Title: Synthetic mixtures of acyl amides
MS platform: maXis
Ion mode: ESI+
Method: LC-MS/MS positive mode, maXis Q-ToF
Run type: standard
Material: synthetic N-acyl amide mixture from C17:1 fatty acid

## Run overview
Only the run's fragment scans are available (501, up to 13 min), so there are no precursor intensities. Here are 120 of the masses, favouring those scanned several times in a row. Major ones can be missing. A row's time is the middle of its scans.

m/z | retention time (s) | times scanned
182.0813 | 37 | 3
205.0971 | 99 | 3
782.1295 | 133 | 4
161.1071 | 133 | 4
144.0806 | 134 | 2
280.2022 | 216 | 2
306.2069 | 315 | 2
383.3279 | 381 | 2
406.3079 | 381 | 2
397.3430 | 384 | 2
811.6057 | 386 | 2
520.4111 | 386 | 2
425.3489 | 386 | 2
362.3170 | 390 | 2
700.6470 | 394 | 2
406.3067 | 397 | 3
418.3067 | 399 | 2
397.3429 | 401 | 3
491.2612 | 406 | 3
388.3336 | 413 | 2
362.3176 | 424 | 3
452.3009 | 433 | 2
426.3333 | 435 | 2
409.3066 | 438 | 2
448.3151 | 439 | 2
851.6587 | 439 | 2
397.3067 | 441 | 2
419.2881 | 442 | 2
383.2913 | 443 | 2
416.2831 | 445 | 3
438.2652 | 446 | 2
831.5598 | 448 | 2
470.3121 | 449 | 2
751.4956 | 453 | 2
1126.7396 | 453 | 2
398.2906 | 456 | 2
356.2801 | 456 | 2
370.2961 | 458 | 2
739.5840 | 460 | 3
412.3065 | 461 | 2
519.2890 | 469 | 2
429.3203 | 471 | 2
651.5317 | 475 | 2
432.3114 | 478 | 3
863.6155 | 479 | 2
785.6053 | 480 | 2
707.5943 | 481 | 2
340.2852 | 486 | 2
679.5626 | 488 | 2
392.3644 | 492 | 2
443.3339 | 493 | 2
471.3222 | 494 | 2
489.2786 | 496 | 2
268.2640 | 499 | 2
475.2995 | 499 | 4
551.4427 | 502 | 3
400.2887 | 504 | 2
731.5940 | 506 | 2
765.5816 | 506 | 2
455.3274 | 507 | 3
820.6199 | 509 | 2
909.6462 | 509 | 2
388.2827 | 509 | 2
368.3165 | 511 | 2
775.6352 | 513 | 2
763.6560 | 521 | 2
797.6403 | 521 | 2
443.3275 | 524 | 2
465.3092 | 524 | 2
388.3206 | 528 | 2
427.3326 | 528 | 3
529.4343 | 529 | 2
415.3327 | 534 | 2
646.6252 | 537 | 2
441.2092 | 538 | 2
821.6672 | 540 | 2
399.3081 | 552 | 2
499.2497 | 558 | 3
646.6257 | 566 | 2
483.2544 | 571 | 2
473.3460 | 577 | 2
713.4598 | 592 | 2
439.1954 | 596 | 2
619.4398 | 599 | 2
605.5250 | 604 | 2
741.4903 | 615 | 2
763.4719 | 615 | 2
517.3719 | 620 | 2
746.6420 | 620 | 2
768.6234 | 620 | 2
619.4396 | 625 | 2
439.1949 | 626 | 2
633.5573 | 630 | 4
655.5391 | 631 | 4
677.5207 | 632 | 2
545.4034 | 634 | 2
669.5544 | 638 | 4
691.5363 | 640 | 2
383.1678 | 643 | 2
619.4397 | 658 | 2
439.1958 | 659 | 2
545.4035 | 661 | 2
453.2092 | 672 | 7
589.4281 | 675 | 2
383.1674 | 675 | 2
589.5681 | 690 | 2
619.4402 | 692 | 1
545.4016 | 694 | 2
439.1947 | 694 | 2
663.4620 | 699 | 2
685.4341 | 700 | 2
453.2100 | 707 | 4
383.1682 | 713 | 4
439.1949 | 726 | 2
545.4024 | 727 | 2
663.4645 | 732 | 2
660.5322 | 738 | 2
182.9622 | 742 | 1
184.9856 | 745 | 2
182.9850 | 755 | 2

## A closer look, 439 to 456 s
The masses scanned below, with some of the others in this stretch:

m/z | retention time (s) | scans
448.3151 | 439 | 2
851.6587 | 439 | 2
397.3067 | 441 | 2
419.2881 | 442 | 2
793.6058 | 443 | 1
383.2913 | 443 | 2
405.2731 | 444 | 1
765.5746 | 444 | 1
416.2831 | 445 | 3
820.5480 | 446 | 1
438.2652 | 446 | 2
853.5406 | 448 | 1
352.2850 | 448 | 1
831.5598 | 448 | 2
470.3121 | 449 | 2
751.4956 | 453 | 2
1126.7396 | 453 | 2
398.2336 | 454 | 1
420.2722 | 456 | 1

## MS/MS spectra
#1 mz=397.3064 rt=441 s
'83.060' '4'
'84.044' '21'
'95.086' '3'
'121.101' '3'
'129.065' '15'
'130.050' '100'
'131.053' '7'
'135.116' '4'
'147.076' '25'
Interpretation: Ion formula C22H41N2O4+; adduct and structure open. Class: Carboxylic acids and derivatives.
Peaks:
  83.060: C4H7N2+
  84.044: C4H6NO+
  129.065: C5H9N2O2+
  130.050: C5H8NO3+
  147.076: C5H11N2O3+

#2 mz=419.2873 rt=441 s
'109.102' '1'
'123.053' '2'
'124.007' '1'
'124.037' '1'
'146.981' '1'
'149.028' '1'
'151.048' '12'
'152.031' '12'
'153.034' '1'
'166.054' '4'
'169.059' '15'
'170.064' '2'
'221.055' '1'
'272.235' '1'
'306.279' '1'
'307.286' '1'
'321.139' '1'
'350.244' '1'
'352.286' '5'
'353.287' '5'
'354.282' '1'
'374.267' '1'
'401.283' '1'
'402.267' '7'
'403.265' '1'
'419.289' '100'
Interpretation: C22H40N2NaO4+; most likely C22H40N2O4 as [M+Na]+. No structure assigned.
Peaks:
  109.102: C8H13+
  123.053: C4H8N2NaO+
  124.037: C4H7NNaO2+
  151.048: C5H8N2NaO2+
  152.031: C5H7NNaO3+
  169.059: C5H10N2NaO3+
  306.279: C20H36NO+
  352.286: C21H38NO3+ loss of CH2NNaO
  374.267: C21H37NNaO3+ loss of CH3NO
  419.289: C22H40N2NaO4+ precursor

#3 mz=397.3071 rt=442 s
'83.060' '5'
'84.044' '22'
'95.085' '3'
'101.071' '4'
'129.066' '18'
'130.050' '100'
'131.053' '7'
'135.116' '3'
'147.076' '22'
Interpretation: Elutes with scan 2, and the two masses fit one molecule, C22H40N2O4, as [M+Na]+ there and [M+H]+ here. The ion is then C22H41N2O4+.
Peaks:
  83.060: C4H7N2+
  84.044: C4H6NO+
  101.071: C4H9N2O+
  129.066: C5H9N2O2+
  130.050: C5H8NO3+
  147.076: C5H11N2O3+

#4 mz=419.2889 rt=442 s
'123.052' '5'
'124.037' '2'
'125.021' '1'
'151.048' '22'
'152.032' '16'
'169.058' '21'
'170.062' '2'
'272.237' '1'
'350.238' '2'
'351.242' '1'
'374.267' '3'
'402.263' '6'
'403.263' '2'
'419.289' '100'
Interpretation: C22H40N2NaO4+; most likely C22H40N2O4 as [M+Na]+. No structure assigned. Class: Carboxylic acids and derivatives.
Peaks:
  123.052: C4H8N2NaO+
  124.037: C4H7NNaO2+
  151.048: C5H8N2NaO2+
  152.032: C5H7NNaO3+
  169.058: C5H10N2NaO3+
  374.267: C21H37NNaO3+ loss of CH3NO
  419.289: C22H40N2NaO4+ precursor

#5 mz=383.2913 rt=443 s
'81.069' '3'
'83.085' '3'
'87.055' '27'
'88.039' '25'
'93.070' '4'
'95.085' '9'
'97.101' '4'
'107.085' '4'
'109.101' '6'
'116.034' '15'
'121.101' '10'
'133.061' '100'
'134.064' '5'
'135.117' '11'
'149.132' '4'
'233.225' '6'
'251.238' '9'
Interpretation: Ion formula C21H39N2O4+; adduct and structure open. Class: Carboxylic acids and derivatives.
Peaks:
  87.055: C3H7N2O+
  88.039: C3H6NO2+
  95.085: C7H11+
  97.101: C7H13+
  109.101: C8H13+
  116.034: C4H6NO3+
  121.101: C9H13+
  133.061: C4H9N2O3+
  135.117: C10H15+
  149.132: C11H17+
  233.225: C17H29+
  251.238: C17H31O+

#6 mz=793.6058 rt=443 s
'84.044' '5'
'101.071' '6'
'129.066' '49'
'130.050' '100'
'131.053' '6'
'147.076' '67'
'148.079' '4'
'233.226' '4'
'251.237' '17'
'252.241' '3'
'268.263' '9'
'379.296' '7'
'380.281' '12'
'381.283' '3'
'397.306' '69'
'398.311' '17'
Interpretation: Appears at about the same time as scan 2, and the two masses fit one molecule, C22H40N2O4, as [M+Na]+ there and [2M+H]+ here. That would make the ion C44H81N4O8+.
Peaks:
  84.044: C4H6NO+
  101.071: C4H9N2O+
  129.066: C5H9N2O2+
  130.050: C5H8NO3+
  147.076: C5H11N2O3+
  233.226: C17H29+
  251.237: C17H31O+
  268.263: C17H34NO+
  379.296: C22H39N2O3+
  380.281: C25H36N2O+•
  397.306: C22H41N2O4+

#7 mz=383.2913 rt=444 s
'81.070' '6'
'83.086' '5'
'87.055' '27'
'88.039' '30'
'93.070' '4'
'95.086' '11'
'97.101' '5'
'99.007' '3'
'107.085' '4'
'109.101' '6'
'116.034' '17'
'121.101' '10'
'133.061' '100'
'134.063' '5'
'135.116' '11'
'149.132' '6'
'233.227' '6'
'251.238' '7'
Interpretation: Ion formula C21H39N2O4+; adduct and structure open. Class: Carboxylic acids and derivatives.
Peaks:
  81.070: C6H9+
  83.086: C6H11+
  87.055: C3H7N2O+
  88.039: C3H6NO2+
  95.086: C7H11+
  97.101: C7H13+
  109.101: C8H13+
  116.034: C4H6NO3+
  121.101: C9H13+
  133.061: C4H9N2O3+
  135.116: C10H15+
  149.132: C11H17+
  233.227: C17H29+
  251.238: C17H31O+

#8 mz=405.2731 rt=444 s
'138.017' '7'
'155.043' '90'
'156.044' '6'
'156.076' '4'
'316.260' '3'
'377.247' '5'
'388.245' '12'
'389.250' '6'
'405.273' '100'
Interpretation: C21H38N2NaO4+; most likely C21H38N2O4 as [M+Na]+. No structure assigned. Class: Carboxylic acids and derivatives.
Peaks:
  138.017: C4H5NNaO3+
  155.043: C4H8N2NaO3+
  388.245: C21H35NNaO4+ loss of NH3

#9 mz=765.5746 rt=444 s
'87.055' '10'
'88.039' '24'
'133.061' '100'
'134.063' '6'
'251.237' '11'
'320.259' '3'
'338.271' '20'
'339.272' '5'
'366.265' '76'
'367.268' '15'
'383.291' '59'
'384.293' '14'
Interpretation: Elutes with scan 8, and together they fit one molecule, C21H38N2O4, as [M+Na]+ there and [2M+H]+ here. That would make the ion C42H77N4O8+.
Peaks:
  87.055: C3H7N2O+
  88.039: C3H6NO2+
  133.061: C4H9N2O3+
  251.237: C17H31O+
  338.271: C23H34N2+•
  366.265: C21H36NO4+
  383.291: C21H39N2O4+

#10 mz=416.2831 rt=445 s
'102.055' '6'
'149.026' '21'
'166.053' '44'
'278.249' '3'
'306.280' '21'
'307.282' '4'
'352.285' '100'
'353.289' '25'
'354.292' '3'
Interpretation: Ion formula C22H42NO4S+; adduct and structure open. Class: Carboxylic acids and derivatives.
Peaks:
  102.055: C4H8NO2+
  149.026: C5H9O3S+
  166.053: C5H12NO3S+
  306.280: C20H36NO+
  352.285: C21H38NO3+ loss of CH4OS

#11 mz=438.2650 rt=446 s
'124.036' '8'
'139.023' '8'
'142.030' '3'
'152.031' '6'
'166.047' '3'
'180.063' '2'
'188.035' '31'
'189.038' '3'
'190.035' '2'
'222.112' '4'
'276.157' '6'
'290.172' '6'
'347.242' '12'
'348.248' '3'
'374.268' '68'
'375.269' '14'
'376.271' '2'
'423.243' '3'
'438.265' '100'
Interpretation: C22H41NNaO4S+; most likely C22H41NO4S as [M+Na]+. No structure assigned. Class: Carboxylic acids and derivatives.
Peaks:
  124.036: C4H7NNaO2+
  142.030: C4H9NNaOS+
  152.031: C5H7NNaO3+
  166.047: C6H9NNaO3+
  188.035: C5H11NNaO3S+
  222.112: C12H16NO3+
  276.157: C14H23NNaO3+
  290.172: C15H25NNaO3+
  374.268: C21H37NNaO3+ loss of CH4OS
  438.265: C22H41NNaO4S+ precursor

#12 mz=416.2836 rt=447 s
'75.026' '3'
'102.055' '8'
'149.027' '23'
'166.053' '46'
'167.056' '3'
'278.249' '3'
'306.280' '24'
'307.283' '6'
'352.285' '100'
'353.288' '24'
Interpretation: Appears at about the same time as scan 11, and together they fit one molecule, C22H41NO4S, as [M+Na]+ there and [M+H]+ here. That would make the ion C22H42NO4S+.
Peaks:
  102.055: C4H8NO2+
  149.027: C5H9O3S+
  166.053: C5H12NO3S+
  306.280: C20H36NO+
  352.285: C21H38NO3+ loss of CH4OS

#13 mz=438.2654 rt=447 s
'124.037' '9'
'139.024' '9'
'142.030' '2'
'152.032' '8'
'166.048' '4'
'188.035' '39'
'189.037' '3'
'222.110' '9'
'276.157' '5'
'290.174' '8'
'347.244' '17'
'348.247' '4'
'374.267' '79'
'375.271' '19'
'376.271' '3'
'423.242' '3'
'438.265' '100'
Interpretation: C22H41NNaO4S+; most likely C22H41NO4S as [M+Na]+. No structure assigned.
Peaks:
  124.037: C4H7NNaO2+
  152.032: C5H7NNaO3+
  188.035: C5H11NNaO3S+
  222.110: C10H17NNaO3+
  276.157: C14H23NNaO3+
  374.267: C21H37NNaO3+ loss of CH4OS
  438.265: C22H41NNaO4S+ precursor

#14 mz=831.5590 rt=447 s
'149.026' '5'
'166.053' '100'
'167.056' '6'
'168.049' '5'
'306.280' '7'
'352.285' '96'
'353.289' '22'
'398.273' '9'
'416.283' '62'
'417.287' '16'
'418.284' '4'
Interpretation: Elutes with scan 11, and the two masses fit one molecule, C22H41NO4S, as [M+Na]+ there and [2M+H]+ here. The ion is then C44H83N2O8S2+.
Peaks:
  149.026: C5H9O3S+
  166.053: C5H12NO3S+
  168.049: C4H10NO6+
  306.280: C20H36NO+
  352.285: C21H38NO3+
  416.283: C22H42NO4S+

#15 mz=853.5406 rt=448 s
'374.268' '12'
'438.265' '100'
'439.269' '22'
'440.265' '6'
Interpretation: Elutes with scan 11, and together they fit one molecule, C22H41NO4S, as [M+Na]+ there and [2M+Na]+ here. So this ion is probably C44H82N2NaO8S2+.

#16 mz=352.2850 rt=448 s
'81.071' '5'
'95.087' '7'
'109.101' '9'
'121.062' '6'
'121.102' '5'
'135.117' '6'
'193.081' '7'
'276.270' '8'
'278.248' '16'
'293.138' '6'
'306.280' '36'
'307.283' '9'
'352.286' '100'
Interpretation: Ion formula C21H38NO3+; adduct and structure open.
Peaks:
  109.101: C8H13+
  121.102: C9H13+
  135.117: C10H15+
  278.248: C18H32NO+ loss of C3H6O2
  306.280: C20H36NO+ loss of CH2O2
  352.286: C21H38NO3+ precursor

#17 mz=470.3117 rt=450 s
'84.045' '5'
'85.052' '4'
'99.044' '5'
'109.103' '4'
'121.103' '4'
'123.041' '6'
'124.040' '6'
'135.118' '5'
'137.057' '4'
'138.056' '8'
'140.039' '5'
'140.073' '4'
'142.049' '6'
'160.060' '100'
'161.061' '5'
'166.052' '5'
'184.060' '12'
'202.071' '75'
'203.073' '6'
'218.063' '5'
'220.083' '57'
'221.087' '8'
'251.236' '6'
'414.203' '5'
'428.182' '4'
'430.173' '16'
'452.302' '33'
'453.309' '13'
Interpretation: Small ions: 142.049 C6H8NO3+, 124.040 C6H6NO2+, 84.045 C4H6NO+.

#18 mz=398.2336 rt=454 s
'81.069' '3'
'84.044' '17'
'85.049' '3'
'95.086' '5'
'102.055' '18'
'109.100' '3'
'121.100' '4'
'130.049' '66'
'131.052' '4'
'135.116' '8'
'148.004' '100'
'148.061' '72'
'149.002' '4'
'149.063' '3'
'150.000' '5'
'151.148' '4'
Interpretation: Small ions: 135.116 C10H15+, 130.049 C5H8NO3+, 102.055 C4H8NO2+, 95.086 C7H11+, 84.044 C4H6NO+. Candidate ion formulas, none certain: C19H37NNaO4S+, score 0.09.

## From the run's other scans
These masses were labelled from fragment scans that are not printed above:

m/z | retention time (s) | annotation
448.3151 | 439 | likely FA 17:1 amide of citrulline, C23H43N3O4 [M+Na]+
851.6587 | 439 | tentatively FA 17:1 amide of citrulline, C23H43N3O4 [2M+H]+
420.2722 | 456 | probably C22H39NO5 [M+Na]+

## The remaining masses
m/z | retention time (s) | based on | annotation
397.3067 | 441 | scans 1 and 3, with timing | probably [M+H]+ of the molecule that gives 419.2881 (C22H40N2O4)
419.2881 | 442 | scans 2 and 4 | probably C22H40N2O4 [M+Na]+
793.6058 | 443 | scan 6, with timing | probably [2M+H]+ of the molecule that gives 419.2881 (C22H40N2O4)
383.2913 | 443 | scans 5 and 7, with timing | probably [M+H]+ of the molecule that gives 405.2731 (C21H38N2O4)
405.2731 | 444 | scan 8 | probably C21H38N2O4 [M+Na]+
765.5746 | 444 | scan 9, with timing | probably [2M+H]+ of the molecule that gives 405.2731 (C21H38N2O4)
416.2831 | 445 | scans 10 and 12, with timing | probably [M+H]+ of the molecule that gives 438.2652 (C22H41NO4S)
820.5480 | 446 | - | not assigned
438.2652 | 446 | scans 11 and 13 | probably C22H41NO4S [M+Na]+
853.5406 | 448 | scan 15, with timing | probably [2M+Na]+ of the molecule that gives 438.2652 (C22H41NO4S)
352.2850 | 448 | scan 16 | C21H38NO3+
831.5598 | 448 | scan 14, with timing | probably [2M+H]+ of the molecule that gives 438.2652 (C22H41NO4S)
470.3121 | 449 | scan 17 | not assigned
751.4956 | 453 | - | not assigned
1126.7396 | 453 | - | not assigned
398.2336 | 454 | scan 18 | not assigned

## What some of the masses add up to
- At 442 s, 3 masses probably come from one molecule, C22H40N2O4: 419.2881 [M+Na]+, 397.3067 [M+H]+ and 793.6058 [2M+H]+.
- At 444 s, 3 masses probably come from one molecule, C21H38N2O4: 405.2731 [M+Na]+, 383.2913 [M+H]+ and 765.5746 [2M+H]+.
- At 446 s, 4 masses probably come from one molecule, C22H41NO4S: 438.2652 [M+Na]+, 416.2831 [M+H]+, 831.5598 [2M+H]+ and 853.5406 [2M+Na]+.